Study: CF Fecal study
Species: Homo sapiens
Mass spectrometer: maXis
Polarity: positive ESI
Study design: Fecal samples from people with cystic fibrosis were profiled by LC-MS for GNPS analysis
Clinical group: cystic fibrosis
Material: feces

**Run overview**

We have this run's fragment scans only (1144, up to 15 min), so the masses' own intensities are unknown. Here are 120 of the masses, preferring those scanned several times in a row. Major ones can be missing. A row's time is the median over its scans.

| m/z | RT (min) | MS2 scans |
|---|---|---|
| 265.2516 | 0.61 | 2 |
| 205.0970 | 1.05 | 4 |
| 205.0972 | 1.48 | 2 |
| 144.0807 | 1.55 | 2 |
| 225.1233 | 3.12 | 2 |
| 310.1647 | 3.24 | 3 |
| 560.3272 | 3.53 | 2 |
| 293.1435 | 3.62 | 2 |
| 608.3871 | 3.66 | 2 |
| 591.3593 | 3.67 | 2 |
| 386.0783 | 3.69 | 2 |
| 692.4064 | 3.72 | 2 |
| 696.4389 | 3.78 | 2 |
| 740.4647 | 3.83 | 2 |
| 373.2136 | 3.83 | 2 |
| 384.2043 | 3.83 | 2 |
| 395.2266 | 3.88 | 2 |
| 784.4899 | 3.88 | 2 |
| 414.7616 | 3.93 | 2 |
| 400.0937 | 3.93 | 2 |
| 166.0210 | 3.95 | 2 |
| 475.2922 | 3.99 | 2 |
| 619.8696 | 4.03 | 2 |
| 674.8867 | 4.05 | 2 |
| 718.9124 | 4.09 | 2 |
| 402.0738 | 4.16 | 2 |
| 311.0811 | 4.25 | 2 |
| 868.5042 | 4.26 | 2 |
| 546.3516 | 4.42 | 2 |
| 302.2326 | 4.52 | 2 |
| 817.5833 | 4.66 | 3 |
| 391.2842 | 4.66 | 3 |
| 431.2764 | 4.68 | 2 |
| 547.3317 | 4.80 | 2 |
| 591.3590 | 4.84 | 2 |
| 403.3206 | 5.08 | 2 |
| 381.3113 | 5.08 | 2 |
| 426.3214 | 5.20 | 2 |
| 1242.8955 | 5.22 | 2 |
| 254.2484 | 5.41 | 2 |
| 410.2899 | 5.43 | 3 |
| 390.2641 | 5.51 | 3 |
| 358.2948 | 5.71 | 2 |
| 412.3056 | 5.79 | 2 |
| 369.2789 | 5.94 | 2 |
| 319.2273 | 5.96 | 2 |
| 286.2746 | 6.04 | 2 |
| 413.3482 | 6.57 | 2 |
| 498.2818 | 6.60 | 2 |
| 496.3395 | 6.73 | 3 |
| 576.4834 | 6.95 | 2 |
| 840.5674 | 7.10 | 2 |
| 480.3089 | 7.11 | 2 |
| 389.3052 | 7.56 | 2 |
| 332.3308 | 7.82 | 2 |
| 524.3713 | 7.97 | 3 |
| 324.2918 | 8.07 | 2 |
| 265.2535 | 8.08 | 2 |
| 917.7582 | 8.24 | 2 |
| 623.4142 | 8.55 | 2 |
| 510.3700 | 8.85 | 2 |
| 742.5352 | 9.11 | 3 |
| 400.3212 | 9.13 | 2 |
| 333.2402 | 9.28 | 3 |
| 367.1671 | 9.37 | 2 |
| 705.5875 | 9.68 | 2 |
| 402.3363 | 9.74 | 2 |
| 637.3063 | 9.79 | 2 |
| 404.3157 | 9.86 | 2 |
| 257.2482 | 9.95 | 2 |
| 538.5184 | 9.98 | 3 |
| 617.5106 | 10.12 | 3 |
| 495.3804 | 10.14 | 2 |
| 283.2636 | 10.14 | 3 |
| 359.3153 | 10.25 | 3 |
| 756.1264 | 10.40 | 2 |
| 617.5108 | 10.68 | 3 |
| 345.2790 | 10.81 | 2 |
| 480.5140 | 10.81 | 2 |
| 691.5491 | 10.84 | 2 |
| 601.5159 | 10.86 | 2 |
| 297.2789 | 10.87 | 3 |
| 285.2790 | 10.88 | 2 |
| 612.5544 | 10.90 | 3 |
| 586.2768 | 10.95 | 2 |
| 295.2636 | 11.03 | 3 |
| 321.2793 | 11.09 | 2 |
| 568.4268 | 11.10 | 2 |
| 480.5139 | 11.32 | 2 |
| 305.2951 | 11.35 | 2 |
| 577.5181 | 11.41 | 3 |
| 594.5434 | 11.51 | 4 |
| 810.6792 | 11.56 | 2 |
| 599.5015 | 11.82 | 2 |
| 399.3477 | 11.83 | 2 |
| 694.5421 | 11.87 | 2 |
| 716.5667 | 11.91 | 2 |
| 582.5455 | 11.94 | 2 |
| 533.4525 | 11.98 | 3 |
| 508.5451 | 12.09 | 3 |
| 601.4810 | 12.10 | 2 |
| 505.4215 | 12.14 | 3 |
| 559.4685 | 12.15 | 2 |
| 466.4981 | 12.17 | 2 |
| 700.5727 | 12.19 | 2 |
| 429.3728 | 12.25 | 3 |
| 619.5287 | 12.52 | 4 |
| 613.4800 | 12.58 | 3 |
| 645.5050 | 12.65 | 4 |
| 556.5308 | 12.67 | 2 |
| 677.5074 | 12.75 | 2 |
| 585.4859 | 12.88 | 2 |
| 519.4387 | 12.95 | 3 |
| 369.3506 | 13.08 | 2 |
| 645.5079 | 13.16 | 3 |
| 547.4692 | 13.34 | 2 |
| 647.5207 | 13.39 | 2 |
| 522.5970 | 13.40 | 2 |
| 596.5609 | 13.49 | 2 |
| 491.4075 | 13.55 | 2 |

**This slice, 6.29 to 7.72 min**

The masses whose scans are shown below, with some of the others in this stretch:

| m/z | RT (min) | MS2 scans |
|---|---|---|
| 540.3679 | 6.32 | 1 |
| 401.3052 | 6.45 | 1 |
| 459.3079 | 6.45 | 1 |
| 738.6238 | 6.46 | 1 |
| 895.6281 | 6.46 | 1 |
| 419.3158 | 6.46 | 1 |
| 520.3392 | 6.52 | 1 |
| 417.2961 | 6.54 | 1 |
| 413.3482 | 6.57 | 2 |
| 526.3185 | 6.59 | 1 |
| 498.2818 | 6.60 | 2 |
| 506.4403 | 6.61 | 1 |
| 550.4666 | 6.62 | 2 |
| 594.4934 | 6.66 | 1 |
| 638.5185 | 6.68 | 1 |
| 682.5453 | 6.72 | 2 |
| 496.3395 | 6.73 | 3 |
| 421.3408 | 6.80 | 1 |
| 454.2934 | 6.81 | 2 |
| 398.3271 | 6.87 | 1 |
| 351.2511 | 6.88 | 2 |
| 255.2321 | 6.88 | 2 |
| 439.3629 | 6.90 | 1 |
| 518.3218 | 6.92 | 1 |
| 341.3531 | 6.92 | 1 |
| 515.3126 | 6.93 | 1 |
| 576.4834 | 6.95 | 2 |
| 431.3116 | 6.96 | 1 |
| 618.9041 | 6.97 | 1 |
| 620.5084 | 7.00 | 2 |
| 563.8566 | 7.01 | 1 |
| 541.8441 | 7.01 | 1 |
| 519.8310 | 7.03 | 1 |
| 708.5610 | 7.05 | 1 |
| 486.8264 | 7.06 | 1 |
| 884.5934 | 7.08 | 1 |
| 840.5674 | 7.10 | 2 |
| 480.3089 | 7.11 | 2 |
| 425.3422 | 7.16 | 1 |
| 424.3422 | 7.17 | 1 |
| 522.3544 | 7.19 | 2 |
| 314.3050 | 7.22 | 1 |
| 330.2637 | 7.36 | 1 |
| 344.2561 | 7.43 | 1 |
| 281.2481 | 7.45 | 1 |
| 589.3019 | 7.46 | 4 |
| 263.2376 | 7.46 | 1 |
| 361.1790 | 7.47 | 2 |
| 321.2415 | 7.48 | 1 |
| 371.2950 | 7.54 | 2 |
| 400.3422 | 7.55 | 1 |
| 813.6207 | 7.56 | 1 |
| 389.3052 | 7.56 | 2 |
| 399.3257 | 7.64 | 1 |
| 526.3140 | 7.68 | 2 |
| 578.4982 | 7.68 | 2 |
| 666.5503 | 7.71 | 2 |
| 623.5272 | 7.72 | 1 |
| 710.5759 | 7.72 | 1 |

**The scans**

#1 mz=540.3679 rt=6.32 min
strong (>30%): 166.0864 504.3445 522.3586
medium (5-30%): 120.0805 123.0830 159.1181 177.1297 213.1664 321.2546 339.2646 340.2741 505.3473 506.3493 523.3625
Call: [M+H]+ of C33H49NO5: Phe-DCA, CC(CCC(=O)NC(Cc1ccccc1)C(=O)O)C1CCC2C3CCC4CC(O)CCC4(C)C3CC(O)C12C, or an isomer much like it. Confidence 0.92.
Peak assignments:
  120.0805: C8H10N+
  166.0864: C9H12NO2+
  504.3445: C33H46NO3+ loss of 2 H2O
  522.3586: C33H48NO4+ loss of H2O

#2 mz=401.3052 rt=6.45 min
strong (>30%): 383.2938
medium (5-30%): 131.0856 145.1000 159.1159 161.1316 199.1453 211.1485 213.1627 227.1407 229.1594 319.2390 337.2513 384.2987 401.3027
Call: The ion is C26H41O3+. Confidence 1.00. Class: Steroids and steroid derivatives.
Peak assignments:
  131.0856: C10H11+
  145.1000: C11H13+
  159.1159: C12H15+
  161.1316: C12H17+
  211.1485: C16H19+ loss of C10H22O3
  213.1627: C16H21+ loss of C10H20O3
  229.1594: C16H21O+ loss of C10H20O2
  337.2513: C24H33O+
  383.2938: C26H39O2+ loss of H2O
  401.3027: C26H41O3+ precursor

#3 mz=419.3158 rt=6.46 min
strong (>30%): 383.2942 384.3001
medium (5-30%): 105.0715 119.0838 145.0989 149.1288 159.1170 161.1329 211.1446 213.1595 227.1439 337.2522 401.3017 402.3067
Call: Ion formula probably C26H43O4+. Another ion of the same compound would help confirm this. Confidence 0.83.
Peak assignments:
  159.1170: C12H15+
  161.1329: C12H17+
  227.1439: C16H19O+
  337.2522: C24H33O+
  383.2942: C26H39O2+ loss of 2 H2O

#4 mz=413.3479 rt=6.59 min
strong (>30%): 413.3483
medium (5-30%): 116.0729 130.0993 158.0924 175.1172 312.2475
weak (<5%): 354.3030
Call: The ion is C22H45N4O3+. A better scan would help confirm this.

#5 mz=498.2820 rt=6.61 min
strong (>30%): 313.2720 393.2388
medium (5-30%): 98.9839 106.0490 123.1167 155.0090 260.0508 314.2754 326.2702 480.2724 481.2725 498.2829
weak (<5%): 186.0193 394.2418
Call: Probably LPS 16:0, C22H44NO9P, as [M+H]+. Confidence 0.73.
Peak assignments:
  98.9839: H4O4P+
  106.0490: C3H8NO3+
  123.1167: C9H15+
  313.2720: C19H37O3+ loss of C3H8NO6P
  326.2702: C19H36NO3+ loss of C3H9O6P
  393.2388: C19H38O6P+ loss of C3H7NO3
  480.2724: C22H43NO8P+ loss of H2O
  498.2829: C22H45NO9P+ precursor

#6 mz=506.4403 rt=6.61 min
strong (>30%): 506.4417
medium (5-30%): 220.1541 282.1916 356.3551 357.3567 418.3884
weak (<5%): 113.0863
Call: Ranked ion formulas (unconfirmed): C28H60NO6+ 0.23.

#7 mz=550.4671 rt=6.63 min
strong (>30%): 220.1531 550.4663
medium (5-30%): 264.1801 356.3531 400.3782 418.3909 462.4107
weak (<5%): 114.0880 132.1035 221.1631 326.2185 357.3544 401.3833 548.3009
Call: Ranked ion formulas (unconfirmed): C30H64NO7+ 0.54. Under C30H64NO7+: fragment formulas: 418.3909 C24H52NO4+, 400.3782 C24H50NO3+, 356.3531 C22H46NO2+, 326.2185 C14H32NO7+, 264.1801 C12H26NO5+, 220.1531 C10H22NO4+.

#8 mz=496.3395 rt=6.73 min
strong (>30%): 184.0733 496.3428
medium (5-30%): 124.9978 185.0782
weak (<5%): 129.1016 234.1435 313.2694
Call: The ion is C24H51NO7P+. A better scan would help confirm this. Confidence 0.93.
Peak assignments:
  184.0733: C5H15NO4P+
  496.3428: C24H51NO7P+ precursor

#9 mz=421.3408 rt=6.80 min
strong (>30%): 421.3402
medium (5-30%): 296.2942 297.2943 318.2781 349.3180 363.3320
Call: Likely formula C23H46N2O3 ([M+Na]+, ion C23H46N2NaO3+). Confidence 0.80. Class: Carboxylic acids and derivatives.
Peak assignments:
  296.2942: C19H38NO+ loss of C4H8NNaO2
  349.3180: C20H42N2NaO+ loss of C3H4O2
  363.3320: C21H44N2NaO+ loss of C2H2O2
  421.3402: C23H46N2NaO3+ precursor
Candidates for C23H46N2O3 [M+Na]+, with the chance of each:
  pendecamaine, CCCCCCCCCCCCCCCC(=O)NCCC[N+](C)(C)CC(=O)[O-], p=47%
  none of these, p=53%

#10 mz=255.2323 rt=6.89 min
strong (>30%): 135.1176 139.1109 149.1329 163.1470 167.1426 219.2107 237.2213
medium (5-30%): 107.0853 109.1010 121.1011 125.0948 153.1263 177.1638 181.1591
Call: The ion is C16H31O2+. Confidence 1.00.
Peak assignments:
  107.0853: C8H11+
  109.1010: C8H13+ loss of C8H18O2
  121.1011: C9H13+
  135.1176: C10H15+
  139.1109: C9H15O+ loss of C7H16O
  153.1263: C10H17O+ loss of C6H14O
  167.1426: C11H19O+ loss of C5H12O
  177.1638: C13H21+
  181.1591: C12H21O+ loss of C4H10O
  219.2107: C16H27+ loss of 2 H2O
  237.2213: C16H29O+ loss of H2O

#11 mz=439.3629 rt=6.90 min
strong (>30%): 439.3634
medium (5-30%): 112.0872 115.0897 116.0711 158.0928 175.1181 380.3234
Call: Likely formula C24H46N4O3 ([M+H]+, ion C24H47N4O3+). Confidence 0.93. Class: Carboxylic acids and derivatives.
Peak assignments:
  112.0872: C5H10N3+
  116.0711: C5H10NO2+
  158.0928: C6H12N3O2+
  175.1181: C6H15N4O2+
  439.3634: C24H47N4O3+ precursor

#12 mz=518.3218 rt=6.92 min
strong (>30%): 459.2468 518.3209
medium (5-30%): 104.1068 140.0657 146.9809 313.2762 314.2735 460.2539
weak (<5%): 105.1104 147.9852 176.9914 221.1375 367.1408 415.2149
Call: The ion is C24H50NNaO7P+. Confidence 1.00. Class: Glycerophospholipids.
Peak assignments:
  104.1068: C5H14NO+
  146.9809: C2H5NaO4P+
  176.9914: C3H7NaO5P+
  459.2468: C21H41NaO7P+ loss of C3H9N
  518.3209: C24H50NNaO7P+ precursor

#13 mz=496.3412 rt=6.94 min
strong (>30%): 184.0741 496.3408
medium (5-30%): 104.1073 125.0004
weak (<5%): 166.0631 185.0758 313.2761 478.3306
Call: lysophosphatidylcholine; LPC 16:0; C24H50NO7P; [M+H]+. The spectrum gives chain length, not branching or attachment site.
Peak assignments:
  104.1073: C5H14NO+
  125.0004: C2H6O4P+
  184.0741: C5H15NO4P+
  478.3306: C24H49NO6P+ loss of H2O
  496.3408: C24H51NO7P+ precursor

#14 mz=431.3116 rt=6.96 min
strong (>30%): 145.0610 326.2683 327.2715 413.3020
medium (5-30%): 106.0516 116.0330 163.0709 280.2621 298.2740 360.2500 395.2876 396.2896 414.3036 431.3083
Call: Likely formula C22H42N2O6 ([M+H]+, ion C22H43N2O6+). Confidence 0.99.
Peak assignments:
  106.0516: C6H6N2+•
  116.0330: C4H6NO3+
  145.0610: C5H9N2O3+
  163.0709: C5H11N2O4+
  280.2621: C18H34NO+ loss of C4H9NO5
  298.2740: C18H36NO2+ loss of C4H7NO4
  326.2683: C19H36NO3+ loss of C3H7NO3
  395.2876: C22H39N2O4+ loss of 2 H2O
  413.3020: C22H41N2O5+ loss of H2O
  431.3083: C22H43N2O6+ precursor
Candidates for C22H42N2O6 [M+H]+, with the chance of each:
  N-3-hydroxy-13-methyl-hexadecanoyl glycyl-serine, CC(C)CCCCCCCCCCCC(O)CC(=O)NCC(=O)NC(CO)C(=O)O, p=46%
  CCCCCCCCCCCCCCC(O)CC(=O)NCC(=O)NC(CO)C(=O)O (in silico), p=4%
  none of these, p=50%

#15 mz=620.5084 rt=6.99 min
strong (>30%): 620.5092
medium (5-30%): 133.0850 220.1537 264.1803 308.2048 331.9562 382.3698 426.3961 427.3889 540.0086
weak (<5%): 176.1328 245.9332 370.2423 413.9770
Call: Ranked ion formulas (unconfirmed): C34H70NO8+ 0.23.

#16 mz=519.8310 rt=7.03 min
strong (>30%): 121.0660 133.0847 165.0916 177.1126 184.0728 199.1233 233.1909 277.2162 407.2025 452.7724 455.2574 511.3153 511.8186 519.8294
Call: By mass alone: 121.0660 C8H9O+.

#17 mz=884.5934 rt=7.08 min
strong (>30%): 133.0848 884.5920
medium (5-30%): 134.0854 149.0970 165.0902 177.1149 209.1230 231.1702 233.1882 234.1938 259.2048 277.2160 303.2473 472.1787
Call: Ion formula probably C44H86NO16+. Confidence 0.72.
Peak assignments:
  133.0848: C6H13O3+
  149.0970: C10H13O+
  165.0902: C10H13O2+
  177.1149: C11H15NO+•
  233.1882: C16H25O+
  259.2048: C18H27O+
  277.2160: C18H29O2+
  884.5920: C44H86NO16+ precursor

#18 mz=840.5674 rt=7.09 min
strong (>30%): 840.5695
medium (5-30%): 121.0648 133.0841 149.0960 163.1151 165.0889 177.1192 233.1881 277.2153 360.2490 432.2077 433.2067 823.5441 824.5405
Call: Ion formula probably C42H82NO15+. Confidence 0.58.
Peak assignments:
  121.0648: C8H9O+
  149.0960: C10H13O+
  277.2153: C18H29O2+
  432.2077: C16H34NO12+
  433.2067: C20H33O10+
  823.5441: C42H79O15+ loss of NH3
  824.5405: C41H78NO15+ loss of CH4
  840.5695: C42H82NO15+ precursor
Candidates for C42H78O15 [M+NH4]+, with the chance of each:
  Triton X-100.14, CC(C)(C)CC(C)(C)c1ccc(OCCOCCOCCOCCOCCOCCOCCOCCOCCOCCOCCOCCOCCOCCO)cc1, p=18%
  CCCCCCCCc1ccc(OCCOCCOCCOCCOCCOCCOCCOCCOCCOCCOCCOCCOCCOCCO)cc1, p=7%
  none of these, p=75%

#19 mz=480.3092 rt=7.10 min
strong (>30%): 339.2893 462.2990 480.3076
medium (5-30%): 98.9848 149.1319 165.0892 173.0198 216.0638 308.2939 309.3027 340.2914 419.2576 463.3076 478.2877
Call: Level 3: LPE 18:1 | C23H46NO7P | [M+H]+. The chain is known only by its carbons and double bonds.
Peak assignments:
  98.9848: H4O4P+
  149.1319: C11H17+
  173.0198: C3H10O6P+
  216.0638: C5H15NO6P+
  308.2939: C20H38NO+ loss of C3H9O6P
  339.2893: C21H39O3+ loss of C2H8NO4P
  419.2576: C21H40O6P+ loss of C2H7NO
  462.2990: C23H45NO6P+ loss of H2O
  480.3076: C23H47NO7P+ precursor

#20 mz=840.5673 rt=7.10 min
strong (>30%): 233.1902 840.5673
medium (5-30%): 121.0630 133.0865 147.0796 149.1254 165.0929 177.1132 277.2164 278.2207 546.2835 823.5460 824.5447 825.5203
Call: Likely formula C42H78O15 ([M+NH4]+, ion C42H82NO15+). Confidence 0.89.
Peak assignments:
  133.0865: C6H13O3+
  147.0796: C10H11O+
  177.1132: C8H17O4+
  233.1902: C16H25O+
  277.2164: C18H29O2+
  823.5460: C42H79O15+ loss of NH3
  840.5673: C42H82NO15+ precursor
Candidates for C42H78O15 [M+NH4]+, with the chance of each:
  Triton X-100.14, CC(C)(C)CC(C)(C)c1ccc(OCCOCCOCCOCCOCCOCCOCCOCCOCCOCCOCCOCCOCCOCCO)cc1, p=37%
  CCCCCCCCc1ccc(OCCOCCOCCOCCOCCOCCOCCOCCOCCOCCOCCOCCOCCOCCO)cc1, p=11%
  none of these, p=52%

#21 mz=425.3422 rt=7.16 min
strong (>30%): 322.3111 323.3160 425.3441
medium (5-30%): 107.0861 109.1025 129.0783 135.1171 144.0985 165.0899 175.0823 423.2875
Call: Ion formula probably C29H45O2+.

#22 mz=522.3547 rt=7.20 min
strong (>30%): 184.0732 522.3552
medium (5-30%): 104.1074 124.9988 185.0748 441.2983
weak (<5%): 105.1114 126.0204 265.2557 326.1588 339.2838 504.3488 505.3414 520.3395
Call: Lipid: LPC 18:1 (C26H52NO7P, [M+H]+).
Peak assignments:
  104.1074: C5H14NO+
  124.9988: C2H6O4P+
  184.0732: C5H15NO4P+
  441.2983: C21H46O7P+ loss of C5H7N
  522.3552: C26H53NO7P+ precursor

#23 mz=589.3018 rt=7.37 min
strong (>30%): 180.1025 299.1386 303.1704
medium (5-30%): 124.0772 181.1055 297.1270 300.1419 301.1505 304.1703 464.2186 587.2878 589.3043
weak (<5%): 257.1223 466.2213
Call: [M+H]+ of C33H40N4O6; a weak lead is C=CC1=C(C)C(Cc2[nH]c(Cc3[nH]c(C=C4NC(=O)C(C)=C4CC)c(C)c3CCC(=O)O)c(CCC(=O)O)c2C)NC1=O or something close to it. Confidence 0.51. Class: Tetrapyrroles and derivatives.
Peak assignments:
  180.1025: C10H14NO2+
  297.1270: C22H17O+
  299.1386: C17H19N2O3+
  301.1505: C12H21N4O5+
  303.1704: C17H23N2O3+
  304.1703: C21H22NO+
  589.3043: C33H41N4O6+ precursor

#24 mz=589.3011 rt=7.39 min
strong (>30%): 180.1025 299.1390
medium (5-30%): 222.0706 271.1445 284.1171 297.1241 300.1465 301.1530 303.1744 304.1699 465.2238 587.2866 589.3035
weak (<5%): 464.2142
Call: [M+H]+ of C33H40N4O6; a weak lead is C=CC1=C(C)C(Cc2[nH]c(Cc3[nH]c(C=C4NC(=O)C(C)=C4CC)c(C)c3CCC(=O)O)c(CCC(=O)O)c2C)NC1=O or something close to it. Confidence 0.51.
Peak assignments:
  180.1025: C10H14NO2+
  222.0706: C6H12N3O6+
  271.1445: C16H19N2O2+
  284.1171: C19H14N3+
  297.1241: C17H17N2O3+
  299.1390: C17H19N2O3+
  300.1465: C17H20N2O3+•
  301.1530: C17H21N2O3+
  303.1744: C22H23O+
  304.1699: C21H22NO+
  465.2238: C28H33O6+ loss of C5H8N4
  589.3035: C33H41N4O6+ precursor

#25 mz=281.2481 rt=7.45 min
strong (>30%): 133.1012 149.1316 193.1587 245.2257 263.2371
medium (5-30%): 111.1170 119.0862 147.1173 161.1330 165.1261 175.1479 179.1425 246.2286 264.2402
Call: The ion is C18H33O2+. Confidence 1.00. Class: Fatty Acyls.
Peak assignments:
  111.1170: C8H15+ loss of C10H18O2
  119.0862: C9H11+
  133.1012: C10H13+
  147.1173: C11H15+
  149.1316: C11H17+ loss of C7H16O2
  165.1261: C11H17O+ loss of C7H16O
  179.1425: C12H19O+ loss of C6H14O
  193.1587: C13H21O+ loss of C5H12O
  245.2257: C18H29+ loss of 2 H2O
  263.2371: C18H31O+ loss of H2O

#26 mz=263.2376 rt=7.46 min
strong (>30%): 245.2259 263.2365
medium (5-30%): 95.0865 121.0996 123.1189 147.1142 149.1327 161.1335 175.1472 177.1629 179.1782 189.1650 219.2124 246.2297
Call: The ion is C18H31O+. Confidence 1.00. Class: Fatty Acyls.
Peak assignments:
  95.0865: C7H11+ loss of C11H20O
  149.1327: C11H17+ loss of C7H14O
  161.1335: C12H17+ loss of C6H14O
  175.1472: C13H19+ loss of C5H12O
  177.1629: C13H21+ loss of C5H10O
  179.1782: C13H23+ loss of C5H8O
  189.1650: C14H21+ loss of C4H10O
  245.2259: C18H29+ loss of H2O
  263.2365: C18H31O+ precursor

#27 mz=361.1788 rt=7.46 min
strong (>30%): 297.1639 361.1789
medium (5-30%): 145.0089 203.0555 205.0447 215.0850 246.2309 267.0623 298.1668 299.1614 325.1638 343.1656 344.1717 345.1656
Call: Neutral losses: CH2O2 + H2O to 297.1639.

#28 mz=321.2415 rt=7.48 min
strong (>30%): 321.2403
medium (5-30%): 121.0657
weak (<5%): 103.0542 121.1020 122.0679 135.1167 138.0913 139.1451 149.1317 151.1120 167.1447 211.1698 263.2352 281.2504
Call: Likely formula C18H34O3 ([M+Na]+, ion C18H34NaO3+). Confidence 0.81.
Peak assignments:
  103.0542: C8H7+
  121.0657: C8H9O+
  121.1020: C9H13+
  135.1167: C10H15+
  149.1317: C11H17+
  151.1120: C10H15O+
  211.1698: C13H23O2+ loss of C5H11NaO
  321.2403: C18H34NaO3+ precursor
Candidates for C18H34O3 [M+Na]+, with the chance of each:
  FA 18:1+1O, CCCCCCCCC1OC1CCCCCCCC(=O)O, p=14%
  none of these, p=86%

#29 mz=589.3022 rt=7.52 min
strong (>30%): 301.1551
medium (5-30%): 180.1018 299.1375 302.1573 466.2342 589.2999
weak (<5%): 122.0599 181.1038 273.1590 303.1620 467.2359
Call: Likely formula C33H40N4O6 ([M+H]+, ion C33H41N4O6+). Confidence 0.76.
Peak assignments:
  180.1018: C10H14NO2+
  299.1375: C17H19N2O3+
  301.1551: C17H21N2O3+
  589.2999: C33H41N4O6+ precursor
Candidates for C33H40N4O6 [M+H]+, with the chance of each:
  CCC1=C(C)C(=Cc2[nH]c(Cc3[nH]c(C=C4NC(=O)C(CC)=C4C)c(C)c3CCC(=O)O)c(CCC(=O)O)c2C)NC1=O, p=25%
  CCC1=C(C)C(=Cc2[nH]c(Cc3[nH]c(C=C4NC(=O)C(C)=C4CC)c(C)c3CCC(=O)O)c(CCC(=O)O)c2C)NC1=O, p=20%
  CCC1=C(C)C(=O)N=C1Cc1[nH]c(Cc2[nH]c(CC3=NC(=O)C(C)=C3CC)c(C)c2CCC(=O)O)c(CCC(=O)O)c1C, p=6%
  CCC1=C(C)C(=O)NC1=Cc1[nH]c(Cc2[nH]c(CC3=NC(=O)C(C)=C3CC)c(CCC(=O)O)c2C)c(C)c1CCC(=O)O, p=4%
  none of these, p=45%

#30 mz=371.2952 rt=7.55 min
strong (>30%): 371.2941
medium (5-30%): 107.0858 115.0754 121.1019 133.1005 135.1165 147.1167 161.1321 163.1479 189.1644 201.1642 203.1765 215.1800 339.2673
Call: The ion is C25H39O2+. Confidence 1.00. Class: Steroids and steroid derivatives.
Peak assignments:
  107.0858: C8H11+
  115.0754: C6H11O2+
  121.1019: C9H13+
  133.1005: C10H13+
  135.1165: C10H15+
  147.1167: C11H15+
  161.1321: C12H17+
  163.1479: C12H19+
  189.1644: C14H21+ loss of C11H18O2
  201.1642: C15H21+ loss of C10H18O2
  215.1800: C16H23+ loss of C9H16O2
  339.2673: C24H35O+ loss of CH4O
  371.2941: C25H39O2+ precursor

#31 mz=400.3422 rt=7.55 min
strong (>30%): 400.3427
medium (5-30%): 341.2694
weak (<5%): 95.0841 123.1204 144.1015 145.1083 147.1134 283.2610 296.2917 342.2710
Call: The ion is C23H46NO4+.

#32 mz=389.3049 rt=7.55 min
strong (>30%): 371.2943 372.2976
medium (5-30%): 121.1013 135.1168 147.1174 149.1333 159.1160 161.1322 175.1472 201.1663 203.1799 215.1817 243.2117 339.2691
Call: The ion is C25H41O3+. Confidence 1.00. Class: Steroids and steroid derivatives.
Peak assignments:
  121.1013: C9H13+
  135.1168: C10H15+
  147.1174: C11H15+
  149.1333: C11H17+
  159.1160: C12H15+
  161.1322: C12H17+
  175.1472: C13H19+
  203.1799: C15H23+ loss of C10H18O3
  243.2117: C18H27+ loss of C7H14O3
  339.2691: C24H35O+
  371.2943: C25H39O2+ loss of H2O
Candidates, with the chance of each:
  COC(=O)CCC(C)C1CCC2C3CC(O)C4CC(O)CCC4(C)C3CCC12C as [M+H-H2O]+, p=18%
  COC(=O)CCC(C)C1CCC2C3CC=C4CC(O)CCC4(C)C3CCC12C as [M+H]+, p=8%
  none of these, p=74%

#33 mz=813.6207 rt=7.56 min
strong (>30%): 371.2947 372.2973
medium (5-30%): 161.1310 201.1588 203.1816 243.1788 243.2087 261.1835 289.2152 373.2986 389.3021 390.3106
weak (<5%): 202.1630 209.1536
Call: Level 2: C25H42O4 | [2M+H]+ | C1CC2C3C(O)CC4CC(O)CCC4(C)C3CCC2(C)C1C(C)CCC(=O)OC A positional isomer or stereoisomer could give the same spectrum.
Peak assignments:
  209.1536: C13H21O2+
  261.1835: C17H25O2+
  289.2152: C19H29O2+
  371.2947: C25H39O2+
  389.3021: C25H41O3+
  390.3106: C25H42O3+•

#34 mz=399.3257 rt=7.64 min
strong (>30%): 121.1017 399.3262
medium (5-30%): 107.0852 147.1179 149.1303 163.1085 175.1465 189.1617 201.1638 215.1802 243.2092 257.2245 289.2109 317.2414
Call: The ion is C27H43O2+.

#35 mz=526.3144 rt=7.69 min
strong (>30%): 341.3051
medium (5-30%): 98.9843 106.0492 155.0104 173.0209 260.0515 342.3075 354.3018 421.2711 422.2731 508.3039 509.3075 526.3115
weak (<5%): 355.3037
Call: Probably LPS 18:0, C24H48NO9P, as [M+H]+. Confidence 0.75.
Peak assignments:
  98.9843: H4O4P+
  106.0492: C3H8NO3+
  155.0104: C3H8O5P+
  173.0209: C3H10O6P+
  260.0515: C6H15NO8P+
  341.3051: C21H41O3+ loss of C3H8NO6P
  354.3018: C21H40NO3+ loss of C3H9O6P
  421.2711: C21H42O6P+ loss of C3H7NO3
  508.3039: C24H47NO8P+ loss of H2O
  526.3115: C24H49NO9P+ precursor

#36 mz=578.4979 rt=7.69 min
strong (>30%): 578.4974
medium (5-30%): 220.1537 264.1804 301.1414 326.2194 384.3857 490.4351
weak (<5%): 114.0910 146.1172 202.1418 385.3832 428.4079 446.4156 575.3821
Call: Ranked ion formulas (unconfirmed): C32H68NO7+ 0.62. Under C32H68NO7+: fragment formulas: 428.4079 C26H54NO3+, 384.3857 C24H50NO2+, 326.2194 C14H32NO7+, 264.1804 C12H26NO5+, 220.1537 C10H22NO4+.

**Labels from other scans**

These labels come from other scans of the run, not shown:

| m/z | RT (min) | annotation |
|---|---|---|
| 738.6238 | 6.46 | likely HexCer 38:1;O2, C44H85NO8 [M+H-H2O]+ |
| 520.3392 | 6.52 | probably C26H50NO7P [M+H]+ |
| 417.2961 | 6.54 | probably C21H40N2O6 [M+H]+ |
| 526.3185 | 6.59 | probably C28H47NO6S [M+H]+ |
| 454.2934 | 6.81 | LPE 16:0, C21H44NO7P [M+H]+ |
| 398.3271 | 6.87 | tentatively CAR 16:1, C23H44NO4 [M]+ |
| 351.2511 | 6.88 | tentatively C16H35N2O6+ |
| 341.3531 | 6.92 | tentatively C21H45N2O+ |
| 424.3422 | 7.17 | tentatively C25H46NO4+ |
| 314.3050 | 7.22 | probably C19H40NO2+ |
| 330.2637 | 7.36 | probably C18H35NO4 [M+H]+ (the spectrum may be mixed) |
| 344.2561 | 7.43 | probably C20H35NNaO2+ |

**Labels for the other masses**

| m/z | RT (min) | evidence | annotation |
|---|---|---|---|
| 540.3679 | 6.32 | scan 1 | Phe-DCA or an isomer, C33H49NO5 [M+H]+ |
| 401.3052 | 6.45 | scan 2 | C26H41O3+ |
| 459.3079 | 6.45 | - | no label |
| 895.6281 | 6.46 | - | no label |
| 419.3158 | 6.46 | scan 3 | tentatively C26H43O4+ |
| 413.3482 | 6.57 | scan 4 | probably C22H45N4O3+ |
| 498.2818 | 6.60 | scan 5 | likely LPS 16:0, C22H44NO9P [M+H]+ |
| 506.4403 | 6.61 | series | probably a PEG-type polymer or detergent, one of a series with steps of C2H4O |
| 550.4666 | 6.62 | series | probably a PEG-type polymer or detergent, one of a series with steps of C2H4O |
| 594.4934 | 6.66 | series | probably a PEG-type polymer or detergent, one of a series with steps of C2H4O |
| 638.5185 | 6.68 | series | probably a PEG-type polymer or detergent, one of a series with steps of C2H4O |
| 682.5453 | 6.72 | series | probably a PEG-type polymer or detergent, one of a series with steps of C2H4O |
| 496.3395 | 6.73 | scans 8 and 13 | LPC 16:0, C24H50NO7P [M+H]+ |
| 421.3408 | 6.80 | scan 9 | probably C23H46N2O3 [M+Na]+ |
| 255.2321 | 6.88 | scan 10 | C16H31O2+ |
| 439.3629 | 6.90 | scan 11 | probably C24H46N4O3 [M+H]+ |
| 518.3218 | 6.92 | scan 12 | C24H50NNaO7P+ |
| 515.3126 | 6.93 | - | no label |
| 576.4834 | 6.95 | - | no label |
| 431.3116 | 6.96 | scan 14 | probably C22H42N2O6 [M+H]+ |
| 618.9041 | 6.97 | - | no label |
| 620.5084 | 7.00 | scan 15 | no label |
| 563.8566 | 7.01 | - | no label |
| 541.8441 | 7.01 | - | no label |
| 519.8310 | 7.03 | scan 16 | no label |
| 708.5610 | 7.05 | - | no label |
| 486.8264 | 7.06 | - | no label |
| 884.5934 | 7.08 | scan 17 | tentatively C44H86NO16+ |
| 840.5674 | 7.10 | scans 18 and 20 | probably C42H78O15 [M+NH4]+ |
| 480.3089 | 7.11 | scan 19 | LPE 18:1, C23H46NO7P [M+H]+ |
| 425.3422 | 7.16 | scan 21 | tentatively C29H45O2+ |
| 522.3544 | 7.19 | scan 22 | LPC 18:1, C26H52NO7P [M+H]+ |
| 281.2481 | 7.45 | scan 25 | C18H33O2+ |
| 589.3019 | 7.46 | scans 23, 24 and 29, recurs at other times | tentatively C=CC1=C(C)C(Cc2[nH]c(Cc3[nH]c(C=C4NC(=O)C(C)=C4CC)c(C)c3CCC(=O)O)c(CCC(=O)O)c2C)NC1=O or an isomer, C33H40N4O6 [M+H]+ (perhaps background, or a peak's tail) |
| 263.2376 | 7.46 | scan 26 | C18H31O+ |
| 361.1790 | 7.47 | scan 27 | no label |
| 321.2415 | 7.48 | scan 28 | probably C18H34O3 [M+Na]+ |
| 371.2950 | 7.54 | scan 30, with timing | probably [M+H-2H2O]+ of the molecule that gives 813.6207 (C25H42O4) |
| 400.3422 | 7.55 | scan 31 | probably C23H46NO4+ |
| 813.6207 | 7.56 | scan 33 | putatively COC(=O)CCC(C)C1CCC2C3C(O)CC4CC(O)CCC4(C)C3CCC12C, C25H42O4 [2M+H]+ |
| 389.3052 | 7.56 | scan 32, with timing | probably [M+H-H2O]+ of the molecule that gives 813.6207 (C25H42O4) |
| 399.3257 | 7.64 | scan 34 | probably C27H43O2+ |
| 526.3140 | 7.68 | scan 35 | likely LPS 18:0, C24H48NO9P [M+H]+ |
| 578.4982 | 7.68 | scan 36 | no label |
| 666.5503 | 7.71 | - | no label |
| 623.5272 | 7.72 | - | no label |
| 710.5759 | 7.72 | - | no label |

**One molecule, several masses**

- At 7.56 min, 3 masses probably come from one molecule, putatively COC(=O)CCC(C)C1CCC2C3C(O)CC4CC(O)CCC4(C)C3CCC12C (C25H42O4): 813.6207 [2M+H]+, 389.3052 [M+H-H2O]+ and 371.2950 [M+H-2H2O]+.